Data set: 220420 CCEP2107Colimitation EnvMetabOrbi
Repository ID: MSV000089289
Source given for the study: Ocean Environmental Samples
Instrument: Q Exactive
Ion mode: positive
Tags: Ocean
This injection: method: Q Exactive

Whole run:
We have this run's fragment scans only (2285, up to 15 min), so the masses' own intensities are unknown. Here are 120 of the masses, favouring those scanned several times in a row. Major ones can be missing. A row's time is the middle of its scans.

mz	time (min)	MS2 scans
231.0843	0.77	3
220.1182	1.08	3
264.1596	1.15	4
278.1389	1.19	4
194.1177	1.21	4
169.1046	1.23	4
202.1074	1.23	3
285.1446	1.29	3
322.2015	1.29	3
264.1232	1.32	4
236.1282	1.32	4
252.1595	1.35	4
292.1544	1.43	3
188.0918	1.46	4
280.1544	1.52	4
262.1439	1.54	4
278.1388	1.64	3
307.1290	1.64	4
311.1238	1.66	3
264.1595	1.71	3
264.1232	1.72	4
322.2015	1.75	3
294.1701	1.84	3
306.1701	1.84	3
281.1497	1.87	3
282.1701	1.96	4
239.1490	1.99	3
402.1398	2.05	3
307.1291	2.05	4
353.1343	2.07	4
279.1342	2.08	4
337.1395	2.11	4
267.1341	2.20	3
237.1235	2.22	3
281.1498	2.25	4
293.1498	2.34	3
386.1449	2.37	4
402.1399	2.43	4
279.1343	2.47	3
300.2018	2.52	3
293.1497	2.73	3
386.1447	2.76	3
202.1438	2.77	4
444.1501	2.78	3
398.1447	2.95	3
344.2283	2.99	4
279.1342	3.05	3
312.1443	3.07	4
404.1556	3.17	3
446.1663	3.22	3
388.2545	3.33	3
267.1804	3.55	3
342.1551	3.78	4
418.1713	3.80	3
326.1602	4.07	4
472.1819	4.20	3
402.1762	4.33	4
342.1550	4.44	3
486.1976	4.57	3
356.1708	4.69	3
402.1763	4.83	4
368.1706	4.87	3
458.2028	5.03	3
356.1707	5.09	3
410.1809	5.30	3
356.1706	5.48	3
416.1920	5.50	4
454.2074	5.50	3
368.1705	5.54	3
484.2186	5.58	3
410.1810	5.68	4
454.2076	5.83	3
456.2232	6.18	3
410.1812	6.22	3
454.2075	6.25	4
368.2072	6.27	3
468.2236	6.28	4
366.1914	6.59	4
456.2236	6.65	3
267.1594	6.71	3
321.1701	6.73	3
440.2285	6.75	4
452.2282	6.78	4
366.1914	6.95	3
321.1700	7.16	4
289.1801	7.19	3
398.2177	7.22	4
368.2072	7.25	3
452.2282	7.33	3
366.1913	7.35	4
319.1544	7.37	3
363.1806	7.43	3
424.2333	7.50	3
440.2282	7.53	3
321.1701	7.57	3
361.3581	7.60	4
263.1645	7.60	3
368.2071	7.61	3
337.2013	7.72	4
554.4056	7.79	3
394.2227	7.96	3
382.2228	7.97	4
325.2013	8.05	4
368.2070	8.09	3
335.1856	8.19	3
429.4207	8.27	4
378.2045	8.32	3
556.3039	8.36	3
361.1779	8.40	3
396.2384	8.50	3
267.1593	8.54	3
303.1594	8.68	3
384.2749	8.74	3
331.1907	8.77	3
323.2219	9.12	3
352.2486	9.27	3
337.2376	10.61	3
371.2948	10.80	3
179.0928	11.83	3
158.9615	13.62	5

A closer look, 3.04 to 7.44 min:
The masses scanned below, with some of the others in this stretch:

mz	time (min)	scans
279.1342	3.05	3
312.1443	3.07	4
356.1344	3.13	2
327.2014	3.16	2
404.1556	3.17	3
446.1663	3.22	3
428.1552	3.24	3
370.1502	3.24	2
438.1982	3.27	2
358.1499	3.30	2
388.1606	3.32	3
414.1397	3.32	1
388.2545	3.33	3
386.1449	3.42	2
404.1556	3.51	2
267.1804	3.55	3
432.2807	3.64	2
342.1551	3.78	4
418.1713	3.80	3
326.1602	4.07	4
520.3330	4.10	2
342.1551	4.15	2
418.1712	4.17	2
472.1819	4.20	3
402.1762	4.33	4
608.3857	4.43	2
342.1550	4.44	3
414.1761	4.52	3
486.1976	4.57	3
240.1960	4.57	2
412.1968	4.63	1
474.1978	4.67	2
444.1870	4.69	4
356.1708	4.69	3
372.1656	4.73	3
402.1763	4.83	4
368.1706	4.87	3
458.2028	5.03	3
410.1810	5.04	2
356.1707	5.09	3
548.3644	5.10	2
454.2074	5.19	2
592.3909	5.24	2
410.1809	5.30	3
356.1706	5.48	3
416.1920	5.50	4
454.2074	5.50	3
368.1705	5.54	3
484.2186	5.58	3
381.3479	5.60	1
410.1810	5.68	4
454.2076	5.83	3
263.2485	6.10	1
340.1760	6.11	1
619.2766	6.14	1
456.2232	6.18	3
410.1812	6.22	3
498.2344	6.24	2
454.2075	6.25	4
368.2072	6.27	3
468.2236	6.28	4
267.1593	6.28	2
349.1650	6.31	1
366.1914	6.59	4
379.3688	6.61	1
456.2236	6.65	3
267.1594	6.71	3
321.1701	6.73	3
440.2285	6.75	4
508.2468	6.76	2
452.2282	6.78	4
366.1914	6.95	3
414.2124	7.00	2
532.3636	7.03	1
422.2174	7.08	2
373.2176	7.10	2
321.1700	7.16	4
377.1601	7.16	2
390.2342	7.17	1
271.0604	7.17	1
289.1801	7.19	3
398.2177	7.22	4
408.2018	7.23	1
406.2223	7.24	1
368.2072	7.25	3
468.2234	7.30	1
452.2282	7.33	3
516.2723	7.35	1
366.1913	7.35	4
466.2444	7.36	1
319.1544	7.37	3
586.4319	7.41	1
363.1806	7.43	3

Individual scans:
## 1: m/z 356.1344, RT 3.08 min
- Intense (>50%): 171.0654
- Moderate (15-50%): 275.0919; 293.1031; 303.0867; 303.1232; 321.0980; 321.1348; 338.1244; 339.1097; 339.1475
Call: Ion formula probably C16H22NO8+. Estimated probability 0.75.
Fragment ions:
- m/z 338.1244 C16H20NO7+ (loss of H2O)
- m/z 321.0980 C16H17O7+ (loss of H2O + NH3)
- m/z 303.0867 C16H15O6+ (loss of 2 H2O + NH3)
- m/z 293.1031 C15H17O6+ (loss of CH5NO2)
- m/z 275.0919 C15H15O5+
- m/z 171.0654 C8H11O4+ (loss of C8H11NO4)

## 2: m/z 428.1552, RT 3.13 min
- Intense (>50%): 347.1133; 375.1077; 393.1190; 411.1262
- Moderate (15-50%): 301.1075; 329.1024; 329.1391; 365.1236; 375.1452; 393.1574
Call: C19H26NO10+; most likely C19H22O10 as [M+NH4]+. No structure assigned. Estimated probability 0.90.
Fragment ions:
- m/z 393.1190 C19H21O9+ (loss of H2O + NH3)
- m/z 375.1077 C19H19O8+ (loss of 2 H2O + NH3)
- m/z 365.1236 C18H21O8+ (loss of CH5NO2)
- m/z 347.1133 C18H19O7+
- m/z 329.1024 C18H17O6+
- m/z 301.1075 C17H17O5+

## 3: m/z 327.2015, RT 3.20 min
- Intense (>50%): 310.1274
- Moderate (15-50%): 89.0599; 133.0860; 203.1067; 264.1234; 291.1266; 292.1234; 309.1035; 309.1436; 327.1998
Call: Ion formula probably C14H31O8+. Much of the strong signal is not assigned to this ion.

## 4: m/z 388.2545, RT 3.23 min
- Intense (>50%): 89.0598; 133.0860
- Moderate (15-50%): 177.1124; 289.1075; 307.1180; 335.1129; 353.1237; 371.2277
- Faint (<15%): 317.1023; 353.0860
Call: Tentatively Octaethylene glycol, OCCOCCOCCOCCOCCOCCOCCOCCO (C16H34O9, [M+NH4]+). Estimated probability 0.60. Likely class: Organooxygen compounds.
Fragment ions:
- m/z 371.2277 C16H35O9+ (loss of NH3)
- m/z 177.1124 C8H17O4+
- m/z 133.0860 C6H13O3+
- m/z 89.0598 C4H9O2+
Ranked candidates for C16H34O9 [M+NH4]+:
- Octaethylene glycol, OCCOCCOCCOCCOCCOCCOCCOCCO 60%
- other 40%

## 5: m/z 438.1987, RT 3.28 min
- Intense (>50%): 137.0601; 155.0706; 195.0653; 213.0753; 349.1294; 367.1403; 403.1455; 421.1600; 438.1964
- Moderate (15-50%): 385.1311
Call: Ion formula probably C18H32NO11+. A better scan would help confirm this. Estimated probability 0.74.
Fragment ions:
- m/z 438.1964 C18H32NO11+ precursor
- m/z 367.1403 C18H23O8+
- m/z 349.1294 C18H21O7+
- m/z 213.0753 C10H13O5+
- m/z 195.0653 C10H11O4+
- m/z 155.0706 C8H11O3+
- m/z 137.0601 C8H9O2+

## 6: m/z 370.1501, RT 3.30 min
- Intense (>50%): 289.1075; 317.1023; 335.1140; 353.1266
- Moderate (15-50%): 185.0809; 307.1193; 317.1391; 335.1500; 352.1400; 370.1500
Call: Ion formula C17H24NO8+; adduct and structure open. Estimated probability 0.99.
Fragment ions:
- m/z 370.1500 C17H24NO8+ precursor
- m/z 352.1400 C17H22NO7+ (loss of H2O)
- m/z 317.1023 C17H17O6+ (loss of 2 H2O + NH3)
- m/z 289.1075 C16H17O5+
- m/z 185.0809 C9H13O4+ (loss of C8H11NO4)

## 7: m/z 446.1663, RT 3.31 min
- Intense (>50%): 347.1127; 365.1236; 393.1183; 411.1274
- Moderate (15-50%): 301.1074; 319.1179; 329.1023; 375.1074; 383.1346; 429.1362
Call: C19H28NO11+; most likely C19H24O11 as [M+NH4]+. No structure assigned. Estimated probability 0.90.
Fragment ions:
- m/z 393.1183 C19H21O9+ (loss of 2 H2O + NH3)
- m/z 383.1346 C18H23O9+ (loss of CH5NO2)
- m/z 375.1074 C19H19O8+
- m/z 365.1236 C18H21O8+
- m/z 347.1127 C18H19O7+
- m/z 329.1023 C18H17O6+
- m/z 319.1179 C17H19O6+
- m/z 301.1074 C17H17O5+

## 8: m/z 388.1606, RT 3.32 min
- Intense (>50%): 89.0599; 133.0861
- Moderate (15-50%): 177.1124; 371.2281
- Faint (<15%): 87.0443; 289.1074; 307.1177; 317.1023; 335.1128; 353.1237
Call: C17H26NO9+; most likely C17H22O9 as [M+NH4]+. No structure assigned. Estimated probability 0.86.
Fragment ions:
- m/z 353.1237 C17H21O8+ (loss of H2O + NH3)
- m/z 335.1128 C17H19O7+ (loss of 2 H2O + NH3)
- m/z 307.1177 C16H19O6+
- m/z 289.1074 C16H17O5+
- m/z 177.1124 C8H17O4+
- m/z 133.0861 C6H13O3+
- m/z 89.0599 C4H9O2+
- m/z 87.0443 C4H7O2+

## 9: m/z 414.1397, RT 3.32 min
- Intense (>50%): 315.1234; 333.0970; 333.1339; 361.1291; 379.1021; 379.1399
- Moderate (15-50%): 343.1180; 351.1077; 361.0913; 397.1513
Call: C18H24NO10+; most likely C18H20O10 as [M+NH4]+. No structure assigned. Estimated probability 0.91.
Fragment ions:
- m/z 379.1021 C18H19O9+ (loss of H2O + NH3)
- m/z 361.0913 C18H17O8+ (loss of 2 H2O + NH3)
- m/z 351.1077 C17H19O8+ (loss of CH5NO2)
- m/z 333.0970 C17H17O7+

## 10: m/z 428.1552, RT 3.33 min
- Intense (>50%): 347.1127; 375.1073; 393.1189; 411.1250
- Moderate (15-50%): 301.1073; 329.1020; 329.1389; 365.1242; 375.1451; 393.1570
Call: C19H26NO10+; most likely C19H22O10 as [M+NH4]+. No structure assigned. Estimated probability 0.90.
Fragment ions:
- m/z 393.1189 C19H21O9+ (loss of H2O + NH3)
- m/z 375.1073 C19H19O8+ (loss of 2 H2O + NH3)
- m/z 365.1242 C18H21O8+ (loss of CH5NO2)
- m/z 347.1127 C18H19O7+
- m/z 329.1020 C18H17O6+
- m/z 301.1073 C17H17O5+

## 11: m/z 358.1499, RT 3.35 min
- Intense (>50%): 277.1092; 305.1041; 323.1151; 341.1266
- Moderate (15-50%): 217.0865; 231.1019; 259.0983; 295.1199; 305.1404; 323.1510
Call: Ion formula C16H24NO8+; adduct and structure open. A better scan would help confirm this.

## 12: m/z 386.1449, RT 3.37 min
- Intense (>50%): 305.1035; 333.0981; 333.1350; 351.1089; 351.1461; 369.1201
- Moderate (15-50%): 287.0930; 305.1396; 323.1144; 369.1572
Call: C17H24NO9+; most likely C17H20O9 as [M+NH4]+. No structure assigned.

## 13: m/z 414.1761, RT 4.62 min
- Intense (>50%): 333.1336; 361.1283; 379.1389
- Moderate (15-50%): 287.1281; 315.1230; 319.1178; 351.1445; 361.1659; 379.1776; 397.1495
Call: C19H28NO9+; most likely C19H24O9 as [M+NH4]+. No structure assigned. Estimated probability 0.98.
Fragment ions:
- m/z 397.1495 C19H25O9+ (loss of NH3)
- m/z 379.1389 C19H23O8+ (loss of H2O + NH3)
- m/z 361.1283 C19H21O7+ (loss of 2 H2O + NH3)
- m/z 351.1445 C18H23O7+ (loss of CH5NO2)
- m/z 333.1336 C18H21O6+
- m/z 319.1178 C17H19O6+
- m/z 315.1230 C18H19O5+
- m/z 287.1281 C17H19O4+

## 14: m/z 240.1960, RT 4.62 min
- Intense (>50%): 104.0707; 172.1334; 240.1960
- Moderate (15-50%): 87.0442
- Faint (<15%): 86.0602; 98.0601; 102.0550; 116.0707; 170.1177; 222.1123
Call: Ion formula C14H26NO2+; adduct and structure open. Estimated probability 1.00.
Fragment ions:
- m/z 240.1960 C14H26NO2+ precursor
- m/z 172.1334 C9H18NO2+ (loss of C5H8)
- m/z 170.1177 C9H16NO2+ (loss of C5H10)
- m/z 116.0707 C5H10NO2+ (loss of C9H16)
- m/z 104.0707 C4H10NO2+ (loss of C10H16)
- m/z 98.0601 C5H8NO+ (loss of C9H18O)
- m/z 87.0442 C4H7O2+ (loss of C10H19N)
- m/z 86.0602 C4H8NO+ (loss of C10H18O)

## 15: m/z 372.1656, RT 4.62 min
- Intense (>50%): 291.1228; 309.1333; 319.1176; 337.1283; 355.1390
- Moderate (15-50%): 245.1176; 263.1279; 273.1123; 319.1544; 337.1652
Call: C17H26NO8+; most likely C17H22O8 as [M+NH4]+. No structure assigned. Estimated probability 0.97.
Fragment ions:
- m/z 355.1390 C17H23O8+ (loss of NH3)
- m/z 337.1283 C17H21O7+ (loss of H2O + NH3)
- m/z 319.1176 C17H19O6+ (loss of 2 H2O + NH3)
- m/z 309.1333 C16H21O6+ (loss of CH5NO2)
- m/z 291.1228 C16H19O5+
- m/z 273.1123 C16H17O4+
- m/z 263.1279 C15H19O4+ (loss of C2H7NO4)
- m/z 245.1176 C15H17O3+

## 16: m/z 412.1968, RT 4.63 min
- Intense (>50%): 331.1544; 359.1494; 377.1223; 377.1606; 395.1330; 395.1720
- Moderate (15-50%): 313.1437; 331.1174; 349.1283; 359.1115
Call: C20H30NO8+; most likely C20H26O8 as [M+NH4]+. No structure assigned. Estimated probability 0.95.
Fragment ions:
- m/z 377.1606 C20H25O7+ (loss of H2O + NH3)
- m/z 359.1494 C20H23O6+ (loss of 2 H2O + NH3)
- m/z 349.1283 C18H21O7+
- m/z 331.1544 C19H23O5+
- m/z 331.1174 C18H19O6+
- m/z 313.1437 C19H21O4+

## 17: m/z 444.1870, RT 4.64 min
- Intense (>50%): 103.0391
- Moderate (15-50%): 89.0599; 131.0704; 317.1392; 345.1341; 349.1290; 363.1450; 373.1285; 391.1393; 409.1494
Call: C20H30NO10+; most likely C20H26O10 as [M+NH4]+. No structure assigned. Estimated probability 0.98.
Fragment ions:
- m/z 409.1494 C20H25O9+ (loss of H2O + NH3)
- m/z 391.1393 C20H23O8+ (loss of 2 H2O + NH3)
- m/z 373.1285 C20H21O7+
- m/z 363.1450 C19H23O7+
- m/z 349.1290 C18H21O7+
- m/z 345.1341 C19H21O6+
- m/z 317.1392 C18H21O5+
- m/z 131.0704 C6H11O3+
- m/z 103.0391 C4H7O3+
- m/z 89.0599 C4H9O2+

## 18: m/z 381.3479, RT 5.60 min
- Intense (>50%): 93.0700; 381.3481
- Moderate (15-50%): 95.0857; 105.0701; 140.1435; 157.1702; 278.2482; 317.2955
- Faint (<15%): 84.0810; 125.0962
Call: C23H45N2O2+; most likely C23H44N2O2 as [M+H]+. No structure assigned. Estimated probability 0.86.
Fragment ions:
- m/z 381.3481 C23H45N2O2+ precursor
- m/z 317.2955 C21H37N2+
- m/z 278.2482 C18H32NO+ (loss of C5H13NO)
- m/z 157.1702 C9H21N2+
- m/z 140.1435 C9H18N+
- m/z 125.0962 C8H13O+
- m/z 105.0701 C8H9+
- m/z 95.0857 C7H11+
- m/z 93.0700 C7H9+
- m/z 84.0810 C5H10N+

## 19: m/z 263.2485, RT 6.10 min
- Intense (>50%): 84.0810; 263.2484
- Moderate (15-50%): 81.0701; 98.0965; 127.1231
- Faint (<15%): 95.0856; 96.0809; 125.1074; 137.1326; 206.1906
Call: Ion formula C17H31N2+; adduct and structure open. Estimated probability 0.99.
Fragment ions:
- m/z 263.2484 C17H31N2+ precursor
- m/z 137.1326 C10H17+ (loss of C7H14N2)
- m/z 127.1231 C7H15N2+ (loss of C10H16)
- m/z 125.1074 C7H13N2+ (loss of C10H18)
- m/z 98.0965 C6H12N+ (loss of C11H19N)
- m/z 95.0856 C7H11+ (loss of C10H20N2)
- m/z 84.0810 C5H10N+ (loss of C12H21N)
- m/z 81.0701 C6H9+ (loss of C11H22N2)

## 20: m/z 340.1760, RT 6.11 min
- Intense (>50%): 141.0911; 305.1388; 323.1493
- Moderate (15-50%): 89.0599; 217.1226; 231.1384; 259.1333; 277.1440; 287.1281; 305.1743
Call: C17H26NO6+; most likely C17H22O6 as [M+NH4]+. No structure assigned. Estimated probability 0.91.
Fragment ions:
- m/z 323.1493 C17H23O6+ (loss of NH3)
- m/z 305.1388 C17H21O5+ (loss of H2O + NH3)
- m/z 287.1281 C17H19O4+ (loss of 2 H2O + NH3)
- m/z 277.1440 C16H21O4+ (loss of CH5NO2)
- m/z 259.1333 C16H19O3+
- m/z 231.1384 C15H19O2+ (loss of C2H7NO4)
- m/z 217.1226 C14H17O2+ (loss of C3H9NO4)
- m/z 141.0911 C8H13O2+ (loss of C9H13NO4)
- m/z 89.0599 C4H9O2+

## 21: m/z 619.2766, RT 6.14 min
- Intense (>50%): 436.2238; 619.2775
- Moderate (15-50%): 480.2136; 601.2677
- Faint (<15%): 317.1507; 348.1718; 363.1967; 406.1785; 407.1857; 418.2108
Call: C33H39N4O8+; most likely C33H38N4O8 as [M+H]+. No structure assigned. Estimated probability 0.90. Likely class: Tetrapyrroles and derivatives.
Fragment ions:
- m/z 619.2775 C33H39N4O8+ precursor
- m/z 601.2677 C33H37N4O7+ (loss of H2O)
- m/z 480.2136 C26H30N3O6+ (loss of C7H9NO2)
- m/z 436.2238 C25H30N3O4+ (loss of C8H9NO4)
- m/z 407.1857 C25H27O5+
- m/z 363.1967 C24H27O3+
- m/z 348.1718 C21H22N3O2+
- m/z 317.1507 C17H21N2O4+

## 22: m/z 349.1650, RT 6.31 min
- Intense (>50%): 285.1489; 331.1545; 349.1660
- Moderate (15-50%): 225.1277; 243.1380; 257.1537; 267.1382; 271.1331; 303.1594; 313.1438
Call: Ion formula C19H25O6+; adduct and structure open. Estimated probability 1.00.
Fragment ions:
- m/z 349.1660 C19H25O6+ precursor
- m/z 331.1545 C19H23O5+ (loss of H2O)
- m/z 313.1438 C19H21O4+ (loss of 2 H2O)
- m/z 303.1594 C18H23O4+ (loss of CH2O2)
- m/z 285.1489 C18H21O3+ (loss of CH2O2 + H2O)
- m/z 271.1331 C17H19O3+ (loss of C2H6O3)
- m/z 267.1382 C18H19O2+
- m/z 257.1537 C17H21O2+ (loss of C2H4O4)
- m/z 243.1380 C16H19O2+ (loss of C3H6O4)
- m/z 225.1277 C16H17O+ (loss of C3H8O5)

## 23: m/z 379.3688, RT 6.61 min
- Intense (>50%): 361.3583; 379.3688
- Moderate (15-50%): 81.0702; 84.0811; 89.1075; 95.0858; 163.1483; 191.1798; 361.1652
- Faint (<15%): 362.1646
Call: C24H47N2O+; most likely C24H46N2O as [M+H]+. No structure assigned. Estimated probability 0.95.
Fragment ions:
- m/z 379.3688 C24H47N2O+ precursor
- m/z 361.3583 C24H45N2+ (loss of H2O)
- m/z 191.1798 C14H23+ (loss of C10H24N2O)
- m/z 163.1483 C12H19+
- m/z 95.0858 C7H11+
- m/z 89.1075 C4H13N2+
- m/z 84.0811 C5H10N+
- m/z 81.0702 C6H9+

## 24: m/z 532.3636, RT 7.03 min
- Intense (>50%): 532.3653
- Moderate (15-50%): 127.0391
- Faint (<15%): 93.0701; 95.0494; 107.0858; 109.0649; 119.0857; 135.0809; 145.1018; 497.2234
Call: Ion formula probably C31H50NO6+. Estimated probability 0.81.
Fragment ions:
- m/z 532.3653 C31H50NO6+ precursor
- m/z 145.1018 C11H13+
- m/z 135.0809 C9H11O+
- m/z 127.0391 C6H7O3+
- m/z 119.0857 C9H11+
- m/z 109.0649 C7H9O+
- m/z 107.0858 C8H11+
- m/z 95.0494 C6H7O+
- m/z 93.0701 C7H9+

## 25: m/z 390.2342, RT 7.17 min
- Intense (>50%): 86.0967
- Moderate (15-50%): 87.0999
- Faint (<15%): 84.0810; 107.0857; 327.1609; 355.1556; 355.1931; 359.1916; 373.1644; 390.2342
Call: Losses from the precursor: CH5N to 359.1916. Fragments with one fitting formula: 86.0967 C5H12N+. Often a marker: 86.0967 (leucine or isoleucine immonium); isomers are possible.

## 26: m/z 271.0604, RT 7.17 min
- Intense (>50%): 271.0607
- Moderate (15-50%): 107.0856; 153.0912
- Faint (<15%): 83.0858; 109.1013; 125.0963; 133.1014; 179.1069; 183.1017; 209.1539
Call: Ion formula probably C15H11O5+. The call may need more than this one scan.

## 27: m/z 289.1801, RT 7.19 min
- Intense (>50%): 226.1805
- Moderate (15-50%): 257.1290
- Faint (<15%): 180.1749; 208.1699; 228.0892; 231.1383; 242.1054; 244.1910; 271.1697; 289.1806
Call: Ion formula probably C18H25O3+. Much of the strong signal is not assigned to this ion.

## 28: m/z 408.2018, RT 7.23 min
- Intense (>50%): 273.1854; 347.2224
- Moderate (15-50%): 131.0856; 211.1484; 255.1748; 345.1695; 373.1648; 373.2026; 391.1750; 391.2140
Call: C21H30NO7+; most likely C21H26O7 as [M+NH4]+. No structure assigned. Estimated probability 0.95.
Fragment ions:
- m/z 391.1750 C21H27O7+ (loss of NH3)
- m/z 373.1648 C21H25O6+ (loss of H2O + NH3)
- m/z 345.1695 C20H25O5+ (loss of CH5NO2)
- m/z 273.1854 C18H25O2+ (loss of C3H5NO5)
- m/z 255.1748 C18H23O+ (loss of C3H7NO6)
- m/z 211.1484 C16H19+ (loss of C5H11NO7)
- m/z 131.0856 C10H11+

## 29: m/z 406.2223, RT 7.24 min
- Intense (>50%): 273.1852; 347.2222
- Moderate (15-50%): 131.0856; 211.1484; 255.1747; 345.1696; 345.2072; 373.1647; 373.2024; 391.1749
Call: Reads as calcium adduct ion (CaC16H36N3O6+). Estimated probability 0.63.

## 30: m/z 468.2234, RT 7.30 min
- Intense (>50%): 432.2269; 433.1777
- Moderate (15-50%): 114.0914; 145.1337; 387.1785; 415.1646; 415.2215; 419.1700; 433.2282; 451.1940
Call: Ion formula C23H34NO9+; adduct and structure open. A better scan would help confirm this. Estimated probability 0.98.
Fragment ions:
- m/z 419.1700 C22H27O8+
- m/z 415.2215 C20H33NO8+•

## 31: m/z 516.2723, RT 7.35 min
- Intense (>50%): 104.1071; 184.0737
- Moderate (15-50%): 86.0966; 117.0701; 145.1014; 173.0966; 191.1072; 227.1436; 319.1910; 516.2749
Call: Ion formula probably C25H43NO8P+. Estimated probability 0.56.
Fragment ions:
- m/z 516.2749 C25H43NO8P+ precursor
- m/z 319.1910 C19H27O4+ (loss of C6H16NO4P)
- m/z 227.1436 C16H19O+
- m/z 191.1072 C12H15O2+
- m/z 184.0737 C5H15NO4P+
- m/z 173.0966 C12H13O+
- m/z 145.1014 C11H13+
- m/z 117.0701 C9H9+
- m/z 104.1071 C5H14NO+
- m/z 86.0966 C5H12N+

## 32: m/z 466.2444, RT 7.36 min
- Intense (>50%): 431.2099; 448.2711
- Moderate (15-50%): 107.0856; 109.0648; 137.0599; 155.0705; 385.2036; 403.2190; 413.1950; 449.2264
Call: C24H36NO8+; most likely C24H32O8 as [M+NH4]+. No structure assigned. Estimated probability 0.94.
Fragment ions:
- m/z 155.0705 C8H11O3+
- m/z 137.0599 C8H9O2+
- m/z 109.0648 C7H9O+
- m/z 107.0856 C8H11+

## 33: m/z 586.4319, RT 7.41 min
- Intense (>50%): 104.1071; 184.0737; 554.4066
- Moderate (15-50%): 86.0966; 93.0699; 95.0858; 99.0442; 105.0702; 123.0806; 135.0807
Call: Losses from the precursor: CH4O to 554.4066. Fragments with one fitting formula: 135.0807 C9H11O+, 123.0806 C8H11O+, 105.0702 C8H9+, 104.1071 C5H14NO+, 99.0442 C5H7O2+, 95.0858 C7H11+, 93.0699 C7H9+, 86.0966 C5H12N+. Often a marker: 104.1071 (choline); isomers are possible.

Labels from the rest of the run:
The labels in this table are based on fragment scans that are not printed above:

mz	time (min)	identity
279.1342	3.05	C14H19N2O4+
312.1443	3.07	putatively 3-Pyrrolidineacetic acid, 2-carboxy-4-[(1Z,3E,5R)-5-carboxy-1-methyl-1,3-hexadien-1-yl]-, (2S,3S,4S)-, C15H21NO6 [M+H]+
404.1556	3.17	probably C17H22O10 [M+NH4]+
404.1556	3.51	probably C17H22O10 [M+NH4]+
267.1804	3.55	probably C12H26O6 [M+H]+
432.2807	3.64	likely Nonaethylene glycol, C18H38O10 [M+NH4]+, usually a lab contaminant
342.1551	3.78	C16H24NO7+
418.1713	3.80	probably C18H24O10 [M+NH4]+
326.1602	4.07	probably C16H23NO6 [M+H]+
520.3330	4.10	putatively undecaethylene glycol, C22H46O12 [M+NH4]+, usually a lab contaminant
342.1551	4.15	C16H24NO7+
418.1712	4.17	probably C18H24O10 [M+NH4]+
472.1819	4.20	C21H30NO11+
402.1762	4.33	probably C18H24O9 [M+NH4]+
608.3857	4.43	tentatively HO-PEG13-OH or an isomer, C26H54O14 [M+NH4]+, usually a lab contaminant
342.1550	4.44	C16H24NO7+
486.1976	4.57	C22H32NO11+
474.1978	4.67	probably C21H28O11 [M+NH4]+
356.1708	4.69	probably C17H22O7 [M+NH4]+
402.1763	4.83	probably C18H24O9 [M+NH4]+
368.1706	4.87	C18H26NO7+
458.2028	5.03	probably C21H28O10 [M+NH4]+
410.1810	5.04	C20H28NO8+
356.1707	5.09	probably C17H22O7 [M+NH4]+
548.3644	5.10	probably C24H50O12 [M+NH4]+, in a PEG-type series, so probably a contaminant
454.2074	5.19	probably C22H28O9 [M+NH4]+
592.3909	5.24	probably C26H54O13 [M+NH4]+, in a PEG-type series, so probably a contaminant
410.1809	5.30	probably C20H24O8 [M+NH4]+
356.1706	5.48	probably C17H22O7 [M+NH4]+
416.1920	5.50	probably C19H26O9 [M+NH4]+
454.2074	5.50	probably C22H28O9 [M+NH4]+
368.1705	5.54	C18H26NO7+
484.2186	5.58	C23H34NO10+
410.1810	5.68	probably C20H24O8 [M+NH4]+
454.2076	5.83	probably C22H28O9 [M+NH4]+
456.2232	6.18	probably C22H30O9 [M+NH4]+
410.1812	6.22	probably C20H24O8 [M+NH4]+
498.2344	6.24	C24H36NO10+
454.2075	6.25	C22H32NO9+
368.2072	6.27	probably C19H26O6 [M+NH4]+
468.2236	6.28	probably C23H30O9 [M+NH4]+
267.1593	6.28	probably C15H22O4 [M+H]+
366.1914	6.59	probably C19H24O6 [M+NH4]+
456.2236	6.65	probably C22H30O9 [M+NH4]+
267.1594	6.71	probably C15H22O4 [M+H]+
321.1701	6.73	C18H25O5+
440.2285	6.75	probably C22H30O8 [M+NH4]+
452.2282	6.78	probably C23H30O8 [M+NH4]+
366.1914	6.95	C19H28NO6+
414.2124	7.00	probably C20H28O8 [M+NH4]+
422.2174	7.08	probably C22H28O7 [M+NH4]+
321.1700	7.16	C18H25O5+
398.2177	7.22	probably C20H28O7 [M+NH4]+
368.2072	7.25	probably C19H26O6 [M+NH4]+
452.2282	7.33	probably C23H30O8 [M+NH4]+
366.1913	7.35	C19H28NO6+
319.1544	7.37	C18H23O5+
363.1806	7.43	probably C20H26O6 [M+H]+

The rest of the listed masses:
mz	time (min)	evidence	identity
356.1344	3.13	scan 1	tentatively C16H22NO8+
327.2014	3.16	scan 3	tentatively C14H31O8+ (the spectrum may be mixed)
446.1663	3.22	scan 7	probably C19H24O11 [M+NH4]+
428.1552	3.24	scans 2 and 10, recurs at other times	probably C19H22O10 [M+NH4]+ (perhaps background, or a peak's tail)
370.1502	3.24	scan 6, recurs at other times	C17H24NO8+ (perhaps background, or a peak's tail)
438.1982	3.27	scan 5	tentatively C18H32NO11+
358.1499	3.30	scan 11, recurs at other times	probably C16H24NO8+ (perhaps background, or a peak's tail)
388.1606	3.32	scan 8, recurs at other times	probably C17H22O9 [M+NH4]+ (perhaps background, or a peak's tail)
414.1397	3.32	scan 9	probably C18H20O10 [M+NH4]+
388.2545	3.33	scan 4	tentatively Octaethylene glycol, C16H34O9 [M+NH4]+, usually a lab contaminant
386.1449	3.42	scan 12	probably C17H20O9 [M+NH4]+
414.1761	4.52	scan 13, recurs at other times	probably C19H24O9 [M+NH4]+ (perhaps background, or a peak's tail)
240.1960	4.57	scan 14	C14H26NO2+
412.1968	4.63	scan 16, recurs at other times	probably C20H26O8 [M+NH4]+ (perhaps background, or a peak's tail)
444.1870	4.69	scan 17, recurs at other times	probably C20H26O10 [M+NH4]+ (perhaps background, or a peak's tail)
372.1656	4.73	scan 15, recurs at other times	probably C17H22O8 [M+NH4]+ (perhaps background, or a peak's tail)
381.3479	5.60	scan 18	probably C23H44N2O2 [M+H]+
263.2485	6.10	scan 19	C17H31N2+
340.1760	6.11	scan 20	probably C17H22O6 [M+NH4]+
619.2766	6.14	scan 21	probably C33H38N4O8 [M+H]+
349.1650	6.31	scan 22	C19H25O6+
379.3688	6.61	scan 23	probably C24H46N2O [M+H]+
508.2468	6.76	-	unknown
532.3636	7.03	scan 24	tentatively C31H50NO6+
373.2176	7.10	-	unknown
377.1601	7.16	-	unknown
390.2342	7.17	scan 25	unknown
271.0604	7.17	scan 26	tentatively C15H11O5+
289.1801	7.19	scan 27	tentatively C18H25O3+ (the spectrum may be mixed)
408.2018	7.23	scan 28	probably C21H26O7 [M+NH4]+
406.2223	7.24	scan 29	probably a calcium adduct ion
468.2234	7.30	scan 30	probably C23H34NO9+
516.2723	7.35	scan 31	tentatively C25H43NO8P+
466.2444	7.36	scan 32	probably C24H32O8 [M+NH4]+
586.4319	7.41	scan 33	unknown